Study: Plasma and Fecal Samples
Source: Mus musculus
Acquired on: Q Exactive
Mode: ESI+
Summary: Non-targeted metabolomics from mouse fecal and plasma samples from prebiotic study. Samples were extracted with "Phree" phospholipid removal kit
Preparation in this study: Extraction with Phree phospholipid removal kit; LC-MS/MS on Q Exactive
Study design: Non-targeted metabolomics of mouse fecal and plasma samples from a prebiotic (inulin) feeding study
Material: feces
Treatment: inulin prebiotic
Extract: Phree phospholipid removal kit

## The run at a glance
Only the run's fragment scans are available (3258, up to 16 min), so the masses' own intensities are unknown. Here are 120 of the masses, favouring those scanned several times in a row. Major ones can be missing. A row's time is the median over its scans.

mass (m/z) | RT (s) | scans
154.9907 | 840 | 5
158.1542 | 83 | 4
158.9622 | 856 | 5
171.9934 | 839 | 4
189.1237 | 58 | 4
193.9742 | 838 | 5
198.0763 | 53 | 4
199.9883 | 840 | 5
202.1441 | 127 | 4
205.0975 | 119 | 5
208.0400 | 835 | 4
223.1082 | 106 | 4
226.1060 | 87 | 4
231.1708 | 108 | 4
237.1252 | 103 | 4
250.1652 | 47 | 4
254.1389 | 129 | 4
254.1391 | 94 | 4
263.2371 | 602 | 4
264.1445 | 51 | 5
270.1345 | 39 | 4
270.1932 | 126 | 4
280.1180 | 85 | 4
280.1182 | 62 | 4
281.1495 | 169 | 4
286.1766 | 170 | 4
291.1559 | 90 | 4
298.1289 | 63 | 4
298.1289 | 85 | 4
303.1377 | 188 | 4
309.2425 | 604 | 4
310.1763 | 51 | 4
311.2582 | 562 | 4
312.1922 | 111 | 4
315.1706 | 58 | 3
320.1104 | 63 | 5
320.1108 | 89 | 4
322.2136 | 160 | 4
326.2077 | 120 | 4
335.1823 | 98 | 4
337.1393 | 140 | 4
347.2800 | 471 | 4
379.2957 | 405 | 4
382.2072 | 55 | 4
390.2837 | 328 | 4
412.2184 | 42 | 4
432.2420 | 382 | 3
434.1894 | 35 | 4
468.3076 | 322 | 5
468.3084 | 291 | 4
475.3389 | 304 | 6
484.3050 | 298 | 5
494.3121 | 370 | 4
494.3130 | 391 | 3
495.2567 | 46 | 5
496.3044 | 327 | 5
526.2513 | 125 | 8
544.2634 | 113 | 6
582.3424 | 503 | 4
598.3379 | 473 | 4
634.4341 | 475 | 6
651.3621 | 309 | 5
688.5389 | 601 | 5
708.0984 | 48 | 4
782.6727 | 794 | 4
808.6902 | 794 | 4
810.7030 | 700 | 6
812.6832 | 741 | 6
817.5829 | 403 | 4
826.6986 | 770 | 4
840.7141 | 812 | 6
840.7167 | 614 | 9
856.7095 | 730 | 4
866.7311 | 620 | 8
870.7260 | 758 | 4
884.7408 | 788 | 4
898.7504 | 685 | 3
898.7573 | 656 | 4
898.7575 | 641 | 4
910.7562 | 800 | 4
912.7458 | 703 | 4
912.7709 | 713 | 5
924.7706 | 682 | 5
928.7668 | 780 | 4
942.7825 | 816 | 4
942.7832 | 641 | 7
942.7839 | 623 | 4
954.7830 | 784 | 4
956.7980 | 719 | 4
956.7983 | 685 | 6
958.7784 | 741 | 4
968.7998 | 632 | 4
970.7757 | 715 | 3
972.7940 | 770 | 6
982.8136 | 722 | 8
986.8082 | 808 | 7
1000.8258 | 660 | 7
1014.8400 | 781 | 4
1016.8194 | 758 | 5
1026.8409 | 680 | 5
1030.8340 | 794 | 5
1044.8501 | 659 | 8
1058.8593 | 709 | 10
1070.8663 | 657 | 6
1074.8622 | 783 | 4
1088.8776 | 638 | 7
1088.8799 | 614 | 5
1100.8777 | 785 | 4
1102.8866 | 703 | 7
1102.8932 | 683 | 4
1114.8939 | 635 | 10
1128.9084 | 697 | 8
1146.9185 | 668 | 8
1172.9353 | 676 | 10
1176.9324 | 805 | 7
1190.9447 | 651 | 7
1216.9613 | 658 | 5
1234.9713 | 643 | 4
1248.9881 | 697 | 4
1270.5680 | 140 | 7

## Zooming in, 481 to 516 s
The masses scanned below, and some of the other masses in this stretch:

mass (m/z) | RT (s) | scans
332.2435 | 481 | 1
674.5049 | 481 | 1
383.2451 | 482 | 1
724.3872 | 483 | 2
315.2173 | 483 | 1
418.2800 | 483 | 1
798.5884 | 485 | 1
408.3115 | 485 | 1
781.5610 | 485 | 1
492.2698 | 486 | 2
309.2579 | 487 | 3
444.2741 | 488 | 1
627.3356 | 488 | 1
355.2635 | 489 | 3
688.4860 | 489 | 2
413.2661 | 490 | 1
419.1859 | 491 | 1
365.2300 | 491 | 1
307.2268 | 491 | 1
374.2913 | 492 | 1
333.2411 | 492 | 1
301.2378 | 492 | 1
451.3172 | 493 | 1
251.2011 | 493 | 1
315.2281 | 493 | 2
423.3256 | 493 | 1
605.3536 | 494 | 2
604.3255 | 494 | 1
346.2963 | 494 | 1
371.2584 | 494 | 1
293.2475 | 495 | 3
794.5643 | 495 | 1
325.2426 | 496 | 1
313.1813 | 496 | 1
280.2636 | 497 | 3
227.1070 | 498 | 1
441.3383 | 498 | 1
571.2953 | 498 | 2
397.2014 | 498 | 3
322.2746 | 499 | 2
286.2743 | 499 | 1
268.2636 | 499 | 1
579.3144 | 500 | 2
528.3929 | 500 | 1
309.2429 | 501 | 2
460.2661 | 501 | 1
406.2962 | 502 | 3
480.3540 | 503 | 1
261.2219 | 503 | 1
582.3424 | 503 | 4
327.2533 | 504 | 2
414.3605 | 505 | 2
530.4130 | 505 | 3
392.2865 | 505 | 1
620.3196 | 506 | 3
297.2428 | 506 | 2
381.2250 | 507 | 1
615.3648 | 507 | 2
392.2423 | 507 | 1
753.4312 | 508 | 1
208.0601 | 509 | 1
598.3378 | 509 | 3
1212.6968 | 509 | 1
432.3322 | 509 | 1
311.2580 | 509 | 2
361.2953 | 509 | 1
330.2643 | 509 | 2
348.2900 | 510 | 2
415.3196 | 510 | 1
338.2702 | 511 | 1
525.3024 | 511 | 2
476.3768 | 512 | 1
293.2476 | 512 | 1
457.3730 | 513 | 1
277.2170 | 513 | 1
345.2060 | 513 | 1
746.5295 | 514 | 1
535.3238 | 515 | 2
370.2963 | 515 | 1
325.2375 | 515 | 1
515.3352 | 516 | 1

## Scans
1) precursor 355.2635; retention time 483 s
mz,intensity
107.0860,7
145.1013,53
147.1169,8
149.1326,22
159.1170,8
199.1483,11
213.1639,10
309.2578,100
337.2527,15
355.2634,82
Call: The ion is C24H35O2+. Class: Steroids and steroid derivatives. May be an in-source fragment.
Peaks:
355.2634: precursor
337.2527: C24H33O+
309.2578: C23H33+
213.1639: C16H21+
199.1483: C15H19+
159.1170: C12H15+
149.1326: C11H17+
147.1169: C11H15+
145.1013: C11H13+
107.0860: C8H11+

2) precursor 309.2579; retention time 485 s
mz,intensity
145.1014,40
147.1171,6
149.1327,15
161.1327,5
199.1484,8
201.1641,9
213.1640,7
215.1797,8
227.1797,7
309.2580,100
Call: The ion is C23H33+. May be an in-source fragment.
Peaks:
309.2580: precursor
227.1797: C17H23+
215.1797: C16H23+
213.1640: C16H21+
201.1641: C15H21+
199.1484: C15H19+
161.1327: C12H17+
149.1327: C11H17+
147.1171: C11H15+
145.1014: C11H13+

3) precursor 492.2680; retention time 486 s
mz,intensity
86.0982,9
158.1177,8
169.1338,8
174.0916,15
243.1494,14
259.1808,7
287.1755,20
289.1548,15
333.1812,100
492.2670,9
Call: Best ion formula, uncertain: C25H38N3O7+.
Peaks:
492.2670: precursor
333.1812: C18H25N2O4+
289.1548: C16H21N2O3+
287.1755: C17H23N2O2+
259.1808: C16H23N2O+
243.1494: C15H19N2O+
174.0916: C11H12NO+
169.1338: C9H17N2O+
158.1177: C8H16NO2+

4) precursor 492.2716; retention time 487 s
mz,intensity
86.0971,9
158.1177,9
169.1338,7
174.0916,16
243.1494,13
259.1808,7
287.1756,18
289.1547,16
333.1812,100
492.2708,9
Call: Best ion formula, uncertain: C25H38N3O7+.
Peaks:
492.2708: precursor
333.1812: C18H25N2O4+
289.1547: C16H21N2O3+
287.1756: C17H23N2O2+
259.1808: C16H23N2O+
243.1494: C15H19N2O+
174.0916: C11H12NO+
169.1338: C9H17N2O+
158.1177: C8H16NO2+
86.0971: C5H12N+

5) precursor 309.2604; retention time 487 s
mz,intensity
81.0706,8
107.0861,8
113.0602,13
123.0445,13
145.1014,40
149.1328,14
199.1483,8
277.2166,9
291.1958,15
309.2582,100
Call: Best ion formula, uncertain: C23H33+.
Peaks:
309.2582: precursor
199.1483: C15H19+
149.1328: C11H17+
145.1014: C11H13+
107.0861: C8H11+
81.0706: C6H9+

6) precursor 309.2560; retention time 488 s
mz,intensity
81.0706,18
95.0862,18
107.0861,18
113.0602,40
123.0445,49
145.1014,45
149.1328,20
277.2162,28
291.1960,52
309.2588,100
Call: By mass alone: 149.1328 C11H17+, 145.1014 C11H13+, 123.0445 C7H7O2+, 113.0602 C6H9O2+, 107.0861 C8H11+, 95.0862 C7H11+, 81.0706 C6H9+.

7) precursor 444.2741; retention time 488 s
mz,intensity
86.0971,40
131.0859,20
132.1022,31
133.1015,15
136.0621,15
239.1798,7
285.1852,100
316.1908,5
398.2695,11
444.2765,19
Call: Likely formula C26H37NO5 ([M+H]+, ion C26H38NO5+).
Peaks:
444.2765: precursor
398.2695: C25H36NO3+
316.1908: C19H26NO3+
285.1852: C19H25O2+
239.1798: C18H23+
133.1015: C10H13+
132.1022: C6H14NO2+
131.0859: C10H11+
86.0971: C5H12N+
Ranked candidates for C26H37NO5 [M+H]+:
CCC(C)C(NC(=O)C(C)c1ccc2c(c1)CCC1C(C)(C(=O)O)CCCC21C)C(=O)O (in silico): 10%
other: 90%

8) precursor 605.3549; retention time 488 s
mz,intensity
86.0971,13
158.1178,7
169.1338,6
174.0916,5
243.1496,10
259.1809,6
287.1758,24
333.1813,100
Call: Best ion formula, uncertain: C31H49N4O8+.
Peaks:
333.1813: C18H25N2O4+
287.1758: C17H23N2O2+
259.1809: C16H23N2O+
243.1496: C15H19N2O+
174.0916: C11H12NO+
169.1338: C9H17N2O+
158.1178: C8H16NO2+
86.0971: C5H12N+

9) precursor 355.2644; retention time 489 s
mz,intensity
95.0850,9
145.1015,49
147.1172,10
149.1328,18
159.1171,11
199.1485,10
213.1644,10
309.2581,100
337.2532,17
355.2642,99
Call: The ion is C24H35O2+. May be an in-source fragment.
Peaks:
355.2642: precursor
337.2532: C24H33O+
309.2581: C23H33+
213.1644: C16H21+
199.1485: C15H19+
159.1171: C12H15+
149.1328: C11H17+
147.1172: C11H15+
145.1015: C11H13+
95.0850: C7H11+

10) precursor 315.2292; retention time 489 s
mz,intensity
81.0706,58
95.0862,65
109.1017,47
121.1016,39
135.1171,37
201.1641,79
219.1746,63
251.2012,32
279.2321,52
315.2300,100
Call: Best ion formula, uncertain: C19H32NaO2+.
Peaks:
315.2300: precursor
279.2321: C18H31O2+
251.2012: C16H27O2+
219.1746: C15H23O+
201.1641: C15H21+
135.1171: C10H15+
121.1016: C9H13+
109.1017: C8H13+
95.0862: C7H11+
81.0706: C6H9+

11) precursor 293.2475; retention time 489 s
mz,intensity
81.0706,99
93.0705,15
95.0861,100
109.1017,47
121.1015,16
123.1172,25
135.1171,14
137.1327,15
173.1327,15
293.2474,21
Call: Likely formula C19H32O2 ([M+H]+, ion C19H33O2+).
Peaks:
293.2474: precursor
137.1327: C10H17+
135.1171: C10H15+
123.1172: C9H15+
121.1015: C9H13+
109.1017: C8H13+
95.0861: C7H11+
93.0705: C7H9+
81.0706: C6H9+

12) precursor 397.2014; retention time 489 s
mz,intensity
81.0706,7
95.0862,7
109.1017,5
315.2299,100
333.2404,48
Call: By mass alone: 95.0862 C7H11+, 81.0706 C6H9+.

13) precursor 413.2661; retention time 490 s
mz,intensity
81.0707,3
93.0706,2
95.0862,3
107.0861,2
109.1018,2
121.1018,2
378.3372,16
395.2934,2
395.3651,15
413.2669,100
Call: The ion is C24H38NaO4+. This ion alone may not settle the call.

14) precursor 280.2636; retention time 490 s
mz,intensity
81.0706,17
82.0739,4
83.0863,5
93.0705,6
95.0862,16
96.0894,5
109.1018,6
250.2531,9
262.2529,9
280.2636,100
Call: The ion is C18H34NO+.
Peaks:
280.2636: precursor
262.2529: C18H32N+
250.2531: C17H32N+
109.1018: C8H13+
95.0862: C7H11+
93.0705: C7H9+
83.0863: C6H11+
81.0706: C6H9+

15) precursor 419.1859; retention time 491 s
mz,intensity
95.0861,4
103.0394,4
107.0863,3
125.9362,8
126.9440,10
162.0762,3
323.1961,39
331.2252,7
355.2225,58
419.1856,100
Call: By mass alone: 107.0863 C8H11+, 103.0394 C4H7O3+, 95.0861 C7H11+.

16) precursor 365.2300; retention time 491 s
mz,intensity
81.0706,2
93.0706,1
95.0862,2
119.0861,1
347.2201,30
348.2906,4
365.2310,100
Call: Likely formula C19H34O5 ([M+Na]+, ion C19H34NaO5+).
Peaks:
365.2310: precursor
347.2201: C19H32NaO4+
119.0861: C9H11+
95.0862: C7H11+
93.0706: C7H9+
81.0706: C6H9+

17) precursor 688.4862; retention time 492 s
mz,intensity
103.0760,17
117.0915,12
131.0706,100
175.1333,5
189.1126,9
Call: Likely formula C33H66O13 ([M+NH4]+, ion C33H70NO13+).
Peaks:
189.1126: C9H17O4+
175.1333: C9H19O3+
131.0706: C6H11O3+
117.0915: C6H13O2+
103.0760: C5H11O2+
Ranked candidates for C33H66O13 [M+NH4]+:
CC(O)COC(C)COC(C)COC(C)COC(C)COC(C)COC(C)COC(C)COC(C)COC(C)COC(C)C(=O)O (in silico): 12%
CC(O)COC(C)COC(C)COC(C)COC(C)COC(C)COC(C)COC(C)COC(C)COC(C)COCCC(=O)O: 6%
other: 82%

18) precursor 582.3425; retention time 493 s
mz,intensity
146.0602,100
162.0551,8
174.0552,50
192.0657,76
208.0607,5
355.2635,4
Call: Likely formula C34H47NO7 ([M+H]+, ion C34H48NO7+).
Peaks:
355.2635: C24H35O2+
208.0607: C10H10NO4+
192.0657: C10H10NO3+
174.0552: C10H8NO2+
162.0551: C9H8NO2+
146.0602: C9H8NO+
Ranked candidates for C34H47NO7 [M+H]+:
CC(CCC(=O)O)C1CCC2C3C(O)CC4CC(OC(=O)CC5C(=O)Nc6ccccc65)CCC4(C)C3CC(O)C12C (in silico): 17%
other: 83%

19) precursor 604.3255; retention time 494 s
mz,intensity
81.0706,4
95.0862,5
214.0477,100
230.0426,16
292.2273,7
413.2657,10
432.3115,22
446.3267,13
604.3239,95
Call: Likely formula C34H47NO7 ([M+Na]+, ion C34H47NNaO7+). This ion alone may not settle the call.
Peaks:
604.3239: precursor
413.2657: C24H38NaO4+
292.2273: C18H30NO2+
230.0426: C10H9NNaO4+
214.0477: C10H9NNaO3+
95.0862: C7H11+
81.0706: C6H9+

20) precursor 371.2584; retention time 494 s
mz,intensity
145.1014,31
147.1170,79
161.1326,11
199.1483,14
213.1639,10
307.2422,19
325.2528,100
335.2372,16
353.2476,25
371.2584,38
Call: The ion is C24H35O3+.
Peaks:
371.2584: precursor
353.2476: C24H33O2+
335.2372: C24H31O+
325.2528: C23H33O+
307.2422: C23H31+
213.1639: C16H21+
199.1483: C15H19+
161.1326: C12H17+
147.1170: C11H15+
145.1014: C11H13+

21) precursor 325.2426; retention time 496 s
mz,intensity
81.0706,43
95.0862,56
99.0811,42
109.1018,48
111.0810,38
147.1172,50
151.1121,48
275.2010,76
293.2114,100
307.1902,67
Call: By mass alone: 147.1172 C11H15+, 111.0810 C7H11O+, 109.1018 C8H13+, 99.0811 C6H11O+, 95.0862 C7H11+, 81.0706 C6H9+.

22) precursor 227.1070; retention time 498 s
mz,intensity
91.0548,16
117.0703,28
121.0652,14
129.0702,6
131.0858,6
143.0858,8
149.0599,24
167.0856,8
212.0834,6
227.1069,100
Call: The ion is C15H15O2+.
Peaks:
227.1069: precursor
212.0834: C14H12O2+•
167.0856: C13H11+
149.0599: C9H9O2+
143.0858: C11H11+
131.0858: C10H11+
129.0702: C10H9+
121.0652: C8H9O+
117.0703: C9H9+
91.0548: C7H7+

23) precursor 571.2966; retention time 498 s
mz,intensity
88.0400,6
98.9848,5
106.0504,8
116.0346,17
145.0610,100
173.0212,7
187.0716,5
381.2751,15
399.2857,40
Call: Best ion formula, uncertain: C24H48N2O11P+. Class: Carboxylic acids and derivatives.
Peaks:
399.2857: C21H39N2O5+
381.2751: C21H37N2O4+
187.0716: C7H11N2O4+
173.0212: C3H10O6P+
145.0610: C5H9N2O3+
116.0346: C4H6NO3+
106.0504: C3H8NO3+
98.9848: H4O4P+
88.0400: C3H6NO2+

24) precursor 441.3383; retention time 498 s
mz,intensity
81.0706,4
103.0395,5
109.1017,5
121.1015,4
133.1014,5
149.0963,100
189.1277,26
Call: The ion is C29H45O3+.
Peaks:
189.1277: C13H17O+
149.0963: C10H13O+
133.1014: C10H13+
121.1015: C9H13+
109.1017: C8H13+
103.0395: C4H7O3+
81.0706: C6H9+
Ranked candidates:
13'-hydroxy-alpha-tocotrienol, CC(=CCCC(C)=CCCC(C)=CCCC1(C)CCc2c(C)c(O)c(C)c(C)c2O1)CO as [M+H]+: 10%
CC(C)C1=C2C3CCC4C(C)(CCC5C(C)(C)C(O)CCC54C)C3CCC2(C=O)CC1=O as [M+H]+: 6%
CC(=CCCC(C)=CCCC(C)=CCCC(C)(O)CCc1c(C)c(O)c(C)c(C)c1O)CO as [M+H-H2O]+: 4%
CC1C(=O)CCC2C3(C)CCC4CC5CC(C)(C)CCC5(C)CC4(C)C3C(=O)CC12C=O as [M+H]+: 3%
other: 77%

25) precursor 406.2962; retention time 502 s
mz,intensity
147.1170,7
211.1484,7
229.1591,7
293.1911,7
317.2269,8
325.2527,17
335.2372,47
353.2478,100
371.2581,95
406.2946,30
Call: Tentatively 3,12-Diketocholanic acid, CC(CCC(=O)O)C1CCC2C3CCC4CC(=O)CCC4(C)C3CC(=O)C12C or a related isomer (C24H36O4, [M+NH4]+). Class: Steroids and steroid derivatives.
Peaks:
406.2946: precursor
371.2581: C24H35O3+
353.2478: C24H33O2+
335.2372: C24H31O+
325.2527: C23H33O+
317.2269: C24H29+
293.1911: C21H25O+
229.1591: C16H21O+
211.1484: C16H19+
147.1170: C11H15+
Ranked candidates for C24H36O4 [M+NH4]+:
3,12-Diketocholanic acid, CC(CCC(=O)O)C1CCC2C3CCC4CC(=O)CCC4(C)C3CC(=O)C12C: 42%
3,7-Diketocholanic acid, CC(CCC(=O)O)C1CCC2C3C(=O)CC4CC(=O)CCC4(C)C3CCC12C: 11%
3,6-Diketocholanic acid, CC(CCC(=O)O)C1CCC2C3CC(=O)C4CC(=O)CCC4(C)C3CCC12C: 5%
3beta-Hydroxy-19-oxochol-5-en-24-oic Acid, CC(CCC(=O)O)C1CCC2C3CC=C4CC(O)CCC4(C=O)C3CCC12C: 5%
7,12-Dioxo-5beta-cholan-24-oic acid, CC(CCC(=O)O)C1CCC2C3C(=O)CC4CCCCC4(C)C3CC(=O)C12C: 4%
other: 33%

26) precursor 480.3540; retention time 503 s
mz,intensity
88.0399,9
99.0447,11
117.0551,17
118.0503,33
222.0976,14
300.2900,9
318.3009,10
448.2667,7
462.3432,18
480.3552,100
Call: Best ion formula, uncertain: C24H50NO8+.
Peaks:
480.3552: precursor
462.3432: C24H48NO7+
318.3009: C18H40NO3+
300.2900: C18H38NO2+
222.0976: C8H16NO6+
118.0503: C4H8NO3+
117.0551: C5H9O3+
99.0447: C5H7O2+
88.0399: C3H6NO2+

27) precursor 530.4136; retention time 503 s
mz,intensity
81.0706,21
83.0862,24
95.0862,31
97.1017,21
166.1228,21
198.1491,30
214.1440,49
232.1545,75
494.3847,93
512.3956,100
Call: By mass alone: 97.1017 C7H13+, 95.0862 C7H11+, 83.0862 C6H11+, 81.0706 C6H9+.

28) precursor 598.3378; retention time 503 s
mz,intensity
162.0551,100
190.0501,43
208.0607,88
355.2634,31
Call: Ranked ion formulas (unconfirmed): C34H48NO8+ 0.81; C27H53NO11P+ 0.08. Assuming C34H48NO8+: assigned ions: 355.2634 C24H35O2+, 208.0607 C10H10NO4+, 190.0501 C10H8NO3+, 162.0551 C9H8NO2+.

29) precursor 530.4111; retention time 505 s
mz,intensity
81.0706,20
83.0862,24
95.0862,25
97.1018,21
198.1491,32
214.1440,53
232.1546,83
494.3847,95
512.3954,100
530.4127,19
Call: By mass alone: 97.1018 C7H13+, 95.0862 C7H11+, 83.0862 C6H11+, 81.0706 C6H9+.

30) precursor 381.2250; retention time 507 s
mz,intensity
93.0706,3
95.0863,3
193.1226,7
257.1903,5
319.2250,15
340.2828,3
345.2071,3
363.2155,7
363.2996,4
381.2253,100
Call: Likely formula C19H34O6 ([M+Na]+, ion C19H34NaO6+).
Peaks:
381.2253: precursor
363.2155: C19H32NaO5+
319.2250: C18H32NaO3+
257.1903: C18H25O+
193.1226: C12H17O2+
95.0863: C7H11+
93.0706: C7H9+

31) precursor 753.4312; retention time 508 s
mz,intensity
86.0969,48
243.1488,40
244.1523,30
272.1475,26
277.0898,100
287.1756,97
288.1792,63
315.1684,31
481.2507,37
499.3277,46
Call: By mass alone: 86.0969 C5H12N+.

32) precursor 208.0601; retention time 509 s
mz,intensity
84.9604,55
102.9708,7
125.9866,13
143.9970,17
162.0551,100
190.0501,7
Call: Likely formula C10H9NO4 ([M+H]+, ion C10H10NO4+).
Peaks:
190.0501: C10H8NO3+
162.0551: C9H8NO2+
Ranked candidates for C10H9NO4 [M+H]+:
2-(6-hydroxy-2-oxo-1,3-dihydroindol-3-yl)acetic acid, O=C(O)CC1C(=O)Nc2cc(O)ccc21: 9%
2-(7-hydroxy-2-oxo-1,3-dihydroindol-3-yl)acetic acid, O=C(O)CC1C(=O)Nc2c(O)cccc21: 6%
2-(5-hydroxy-2-oxo-1,3-dihydroindol-3-yl)acetic acid, O=C(O)CC1C(=O)Nc2ccc(O)cc21 (in silico): 4%
2-(5,6-dihydroxy-1H-indol-3-yl)acetic acid, O=C(O)Cc1c[nH]c2cc(O)c(O)cc12: 3%
other: 78%

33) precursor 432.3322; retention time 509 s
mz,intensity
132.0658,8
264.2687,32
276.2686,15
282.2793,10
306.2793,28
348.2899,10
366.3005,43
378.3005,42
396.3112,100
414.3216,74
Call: Likely formula C23H45NO6 ([M+H]+, ion C23H46NO6+).
Peaks:
414.3216: C23H44NO5+
396.3112: C23H42NO4+
378.3005: C23H40NO3+
366.3005: C22H40NO3+
348.2899: C22H38NO2+
306.2793: C20H36NO+
282.2793: C18H36NO+
264.2687: C18H34N+
132.0658: C5H10NO3+

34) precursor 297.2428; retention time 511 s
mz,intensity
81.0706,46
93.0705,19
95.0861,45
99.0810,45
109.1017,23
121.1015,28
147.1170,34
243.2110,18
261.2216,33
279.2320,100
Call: The ion is C18H33O3+.
Peaks:
279.2320: C18H31O2+
261.2216: C18H29O+
243.2110: C18H27+
147.1170: C11H15+
121.1015: C9H13+
109.1017: C8H13+
99.0810: C6H11O+
95.0861: C7H11+
93.0705: C7H9+
81.0706: C6H9+

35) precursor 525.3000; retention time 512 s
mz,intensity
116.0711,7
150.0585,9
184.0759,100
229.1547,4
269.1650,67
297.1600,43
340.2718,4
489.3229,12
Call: Ranked ion formulas (unconfirmed): C27H45N2O6S+ 0.62. Assuming C27H45N2O6S+: assigned product ions: 269.1650 C17H21N2O+, 229.1547 C11H21N2O3+, 184.0759 C12H10NO+, 150.0585 C5H12NO2S+, 116.0711 C5H10NO2+.

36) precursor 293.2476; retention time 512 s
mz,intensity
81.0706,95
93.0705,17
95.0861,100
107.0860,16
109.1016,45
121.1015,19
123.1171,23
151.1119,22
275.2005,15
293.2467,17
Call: Likely formula C19H32O2 ([M+H]+, ion C19H33O2+).
Peaks:
293.2467: precursor
151.1119: C10H15O+
123.1171: C9H15+
121.1015: C9H13+
109.1016: C8H13+
107.0860: C8H11+
95.0861: C7H11+
93.0705: C7H9+
81.0706: C6H9+

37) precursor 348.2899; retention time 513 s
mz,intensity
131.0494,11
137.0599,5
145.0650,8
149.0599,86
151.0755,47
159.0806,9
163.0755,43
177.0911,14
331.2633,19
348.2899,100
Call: The ion is C22H38NO2+.
Peaks:
348.2899: precursor
331.2633: C22H35O2+
177.0911: C11H13O2+
163.0755: C10H11O2+
159.0806: C11H11O+
151.0755: C9H11O2+
149.0599: C9H9O2+
145.0650: C10H9O+
137.0599: C8H9O2+
131.0494: C9H7O+

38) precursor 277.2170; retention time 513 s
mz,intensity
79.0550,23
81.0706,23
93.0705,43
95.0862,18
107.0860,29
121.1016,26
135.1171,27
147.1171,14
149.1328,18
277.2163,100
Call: The ion is C18H29O2+.
Peaks:
277.2163: precursor
149.1328: C11H17+
147.1171: C11H15+
135.1171: C10H15+
121.1016: C9H13+
107.0860: C8H11+
95.0862: C7H11+
93.0705: C7H9+
81.0706: C6H9+
79.0550: C6H7+

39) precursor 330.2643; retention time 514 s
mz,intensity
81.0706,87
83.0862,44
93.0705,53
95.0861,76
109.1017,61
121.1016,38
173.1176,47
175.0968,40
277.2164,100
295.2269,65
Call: The ion is C18H36NO4+.
Peaks:
295.2269: C18H31O3+
277.2164: C18H29O2+
175.0968: C8H15O4+
173.1176: C9H17O3+
121.1016: C9H13+
109.1017: C8H13+
95.0861: C7H11+
93.0705: C7H9+
83.0862: C6H11+
81.0706: C6H9+

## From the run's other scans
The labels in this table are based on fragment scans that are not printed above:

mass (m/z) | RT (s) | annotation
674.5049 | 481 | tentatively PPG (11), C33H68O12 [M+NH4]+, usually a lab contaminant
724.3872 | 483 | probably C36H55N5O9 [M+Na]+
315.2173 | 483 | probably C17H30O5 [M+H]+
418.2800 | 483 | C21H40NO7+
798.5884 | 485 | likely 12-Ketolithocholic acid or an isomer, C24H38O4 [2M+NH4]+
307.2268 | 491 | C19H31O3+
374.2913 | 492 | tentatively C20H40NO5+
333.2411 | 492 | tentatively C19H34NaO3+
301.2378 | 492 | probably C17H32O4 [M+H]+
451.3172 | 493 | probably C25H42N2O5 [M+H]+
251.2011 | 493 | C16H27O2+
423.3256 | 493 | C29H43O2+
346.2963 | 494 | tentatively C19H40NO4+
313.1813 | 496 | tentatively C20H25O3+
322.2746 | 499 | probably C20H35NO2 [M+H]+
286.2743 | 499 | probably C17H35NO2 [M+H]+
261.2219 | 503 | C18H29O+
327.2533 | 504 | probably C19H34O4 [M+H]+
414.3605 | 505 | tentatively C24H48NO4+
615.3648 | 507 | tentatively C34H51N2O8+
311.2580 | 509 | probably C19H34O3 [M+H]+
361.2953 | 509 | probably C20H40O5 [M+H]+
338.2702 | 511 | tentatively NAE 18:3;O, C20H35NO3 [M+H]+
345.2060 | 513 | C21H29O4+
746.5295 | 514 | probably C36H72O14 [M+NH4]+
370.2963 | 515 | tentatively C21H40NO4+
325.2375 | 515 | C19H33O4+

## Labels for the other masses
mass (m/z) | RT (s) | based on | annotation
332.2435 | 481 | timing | probably [M+NH4]+ of the molecule that gives 315.2173 (C17H30O5)
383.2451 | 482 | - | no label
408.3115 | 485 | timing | probably [M+NH4]+ of the molecule that gives 798.5884 (likely 12-Ketolithocholic acid or an isomer)
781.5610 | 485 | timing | probably [2M+H]+ of the molecule that gives 798.5884 (likely 12-Ketolithocholic acid or an isomer)
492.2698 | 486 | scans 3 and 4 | tentatively C25H38N3O7+
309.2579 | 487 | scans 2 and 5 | probably C23H33+
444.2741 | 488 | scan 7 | probably C26H37NO5 [M+H]+
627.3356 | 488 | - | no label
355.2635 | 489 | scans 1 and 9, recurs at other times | C24H35O2+ (perhaps background, or a peak's tail)
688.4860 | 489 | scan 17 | probably C33H66O13 [M+NH4]+
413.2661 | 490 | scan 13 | probably C24H38NaO4+
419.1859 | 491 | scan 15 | no label
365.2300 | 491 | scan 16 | probably C19H34O5 [M+Na]+
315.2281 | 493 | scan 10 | tentatively C19H32NaO2+
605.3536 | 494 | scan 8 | tentatively C31H49N4O8+
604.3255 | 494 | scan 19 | probably C34H47NO7 [M+Na]+
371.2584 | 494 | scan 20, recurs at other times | C24H35O3+ (perhaps background, or a peak's tail)
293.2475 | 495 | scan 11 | probably C19H32O2 [M+H]+
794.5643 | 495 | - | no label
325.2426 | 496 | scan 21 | no label
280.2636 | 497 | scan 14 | C18H34NO+
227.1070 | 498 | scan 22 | C15H15O2+
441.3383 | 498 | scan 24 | C29H45O3+
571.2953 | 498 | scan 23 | tentatively C24H48N2O11P+
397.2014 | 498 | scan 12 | no label
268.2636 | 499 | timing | probably [M+H-H2O]+ of the molecule that gives 286.2743 (C17H35NO2)
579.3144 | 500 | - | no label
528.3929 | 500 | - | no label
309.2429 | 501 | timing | probably [M+H-H2O]+ of the molecule that gives 327.2533 (C19H34O4)
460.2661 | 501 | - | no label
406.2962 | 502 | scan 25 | tentatively 3,12-Diketocholanic acid or an isomer, C24H36O4 [M+NH4]+
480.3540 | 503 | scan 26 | tentatively C24H50NO8+
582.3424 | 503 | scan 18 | probably C34H47NO7 [M+H]+
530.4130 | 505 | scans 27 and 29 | no label
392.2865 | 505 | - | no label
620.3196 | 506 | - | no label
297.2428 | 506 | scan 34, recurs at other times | C18H33O3+ (perhaps background, or a peak's tail)
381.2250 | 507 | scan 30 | probably C19H34O6 [M+Na]+
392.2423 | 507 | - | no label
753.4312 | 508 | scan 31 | no label
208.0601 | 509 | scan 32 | probably C10H9NO4 [M+H]+
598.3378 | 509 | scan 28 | no label
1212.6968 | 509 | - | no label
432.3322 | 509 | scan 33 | probably C23H45NO6 [M+H]+
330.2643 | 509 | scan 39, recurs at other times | C18H36NO4+ (perhaps background, or a peak's tail)
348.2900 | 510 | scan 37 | C22H38NO2+
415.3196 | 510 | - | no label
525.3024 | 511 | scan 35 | no label
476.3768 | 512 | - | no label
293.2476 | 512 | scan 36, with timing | probably [M+H-H2O]+ of the molecule that gives 311.2580 (C19H34O3)
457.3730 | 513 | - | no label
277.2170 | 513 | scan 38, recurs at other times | C18H29O2+ (perhaps background, or a peak's tail)
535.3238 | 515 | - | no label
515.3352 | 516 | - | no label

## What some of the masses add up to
- At 483 s, 2 masses probably come from one molecule, C17H30O5: 315.2173 [M+H]+ and 332.2435 [M+NH4]+.
- At 485 s, 3 masses probably come from one molecule, likely 12-Ketolithocholic acid or an isomer (C24H38O4): 798.5884 [2M+NH4]+, 408.3115 [M+NH4]+ and 781.5610 [2M+H]+.
- At 499 s, 2 masses probably come from one molecule, C17H35NO2: 286.2743 [M+H]+ and 268.2636 [M+H-H2O]+.
- At 504 s, 2 masses probably come from one molecule, C19H34O4: 327.2533 [M+H]+ and 309.2429 [M+H-H2O]+.
- At 509 s, 2 masses probably come from one molecule, C19H34O3: 311.2580 [M+H]+ and 293.2476 [M+H-H2O]+.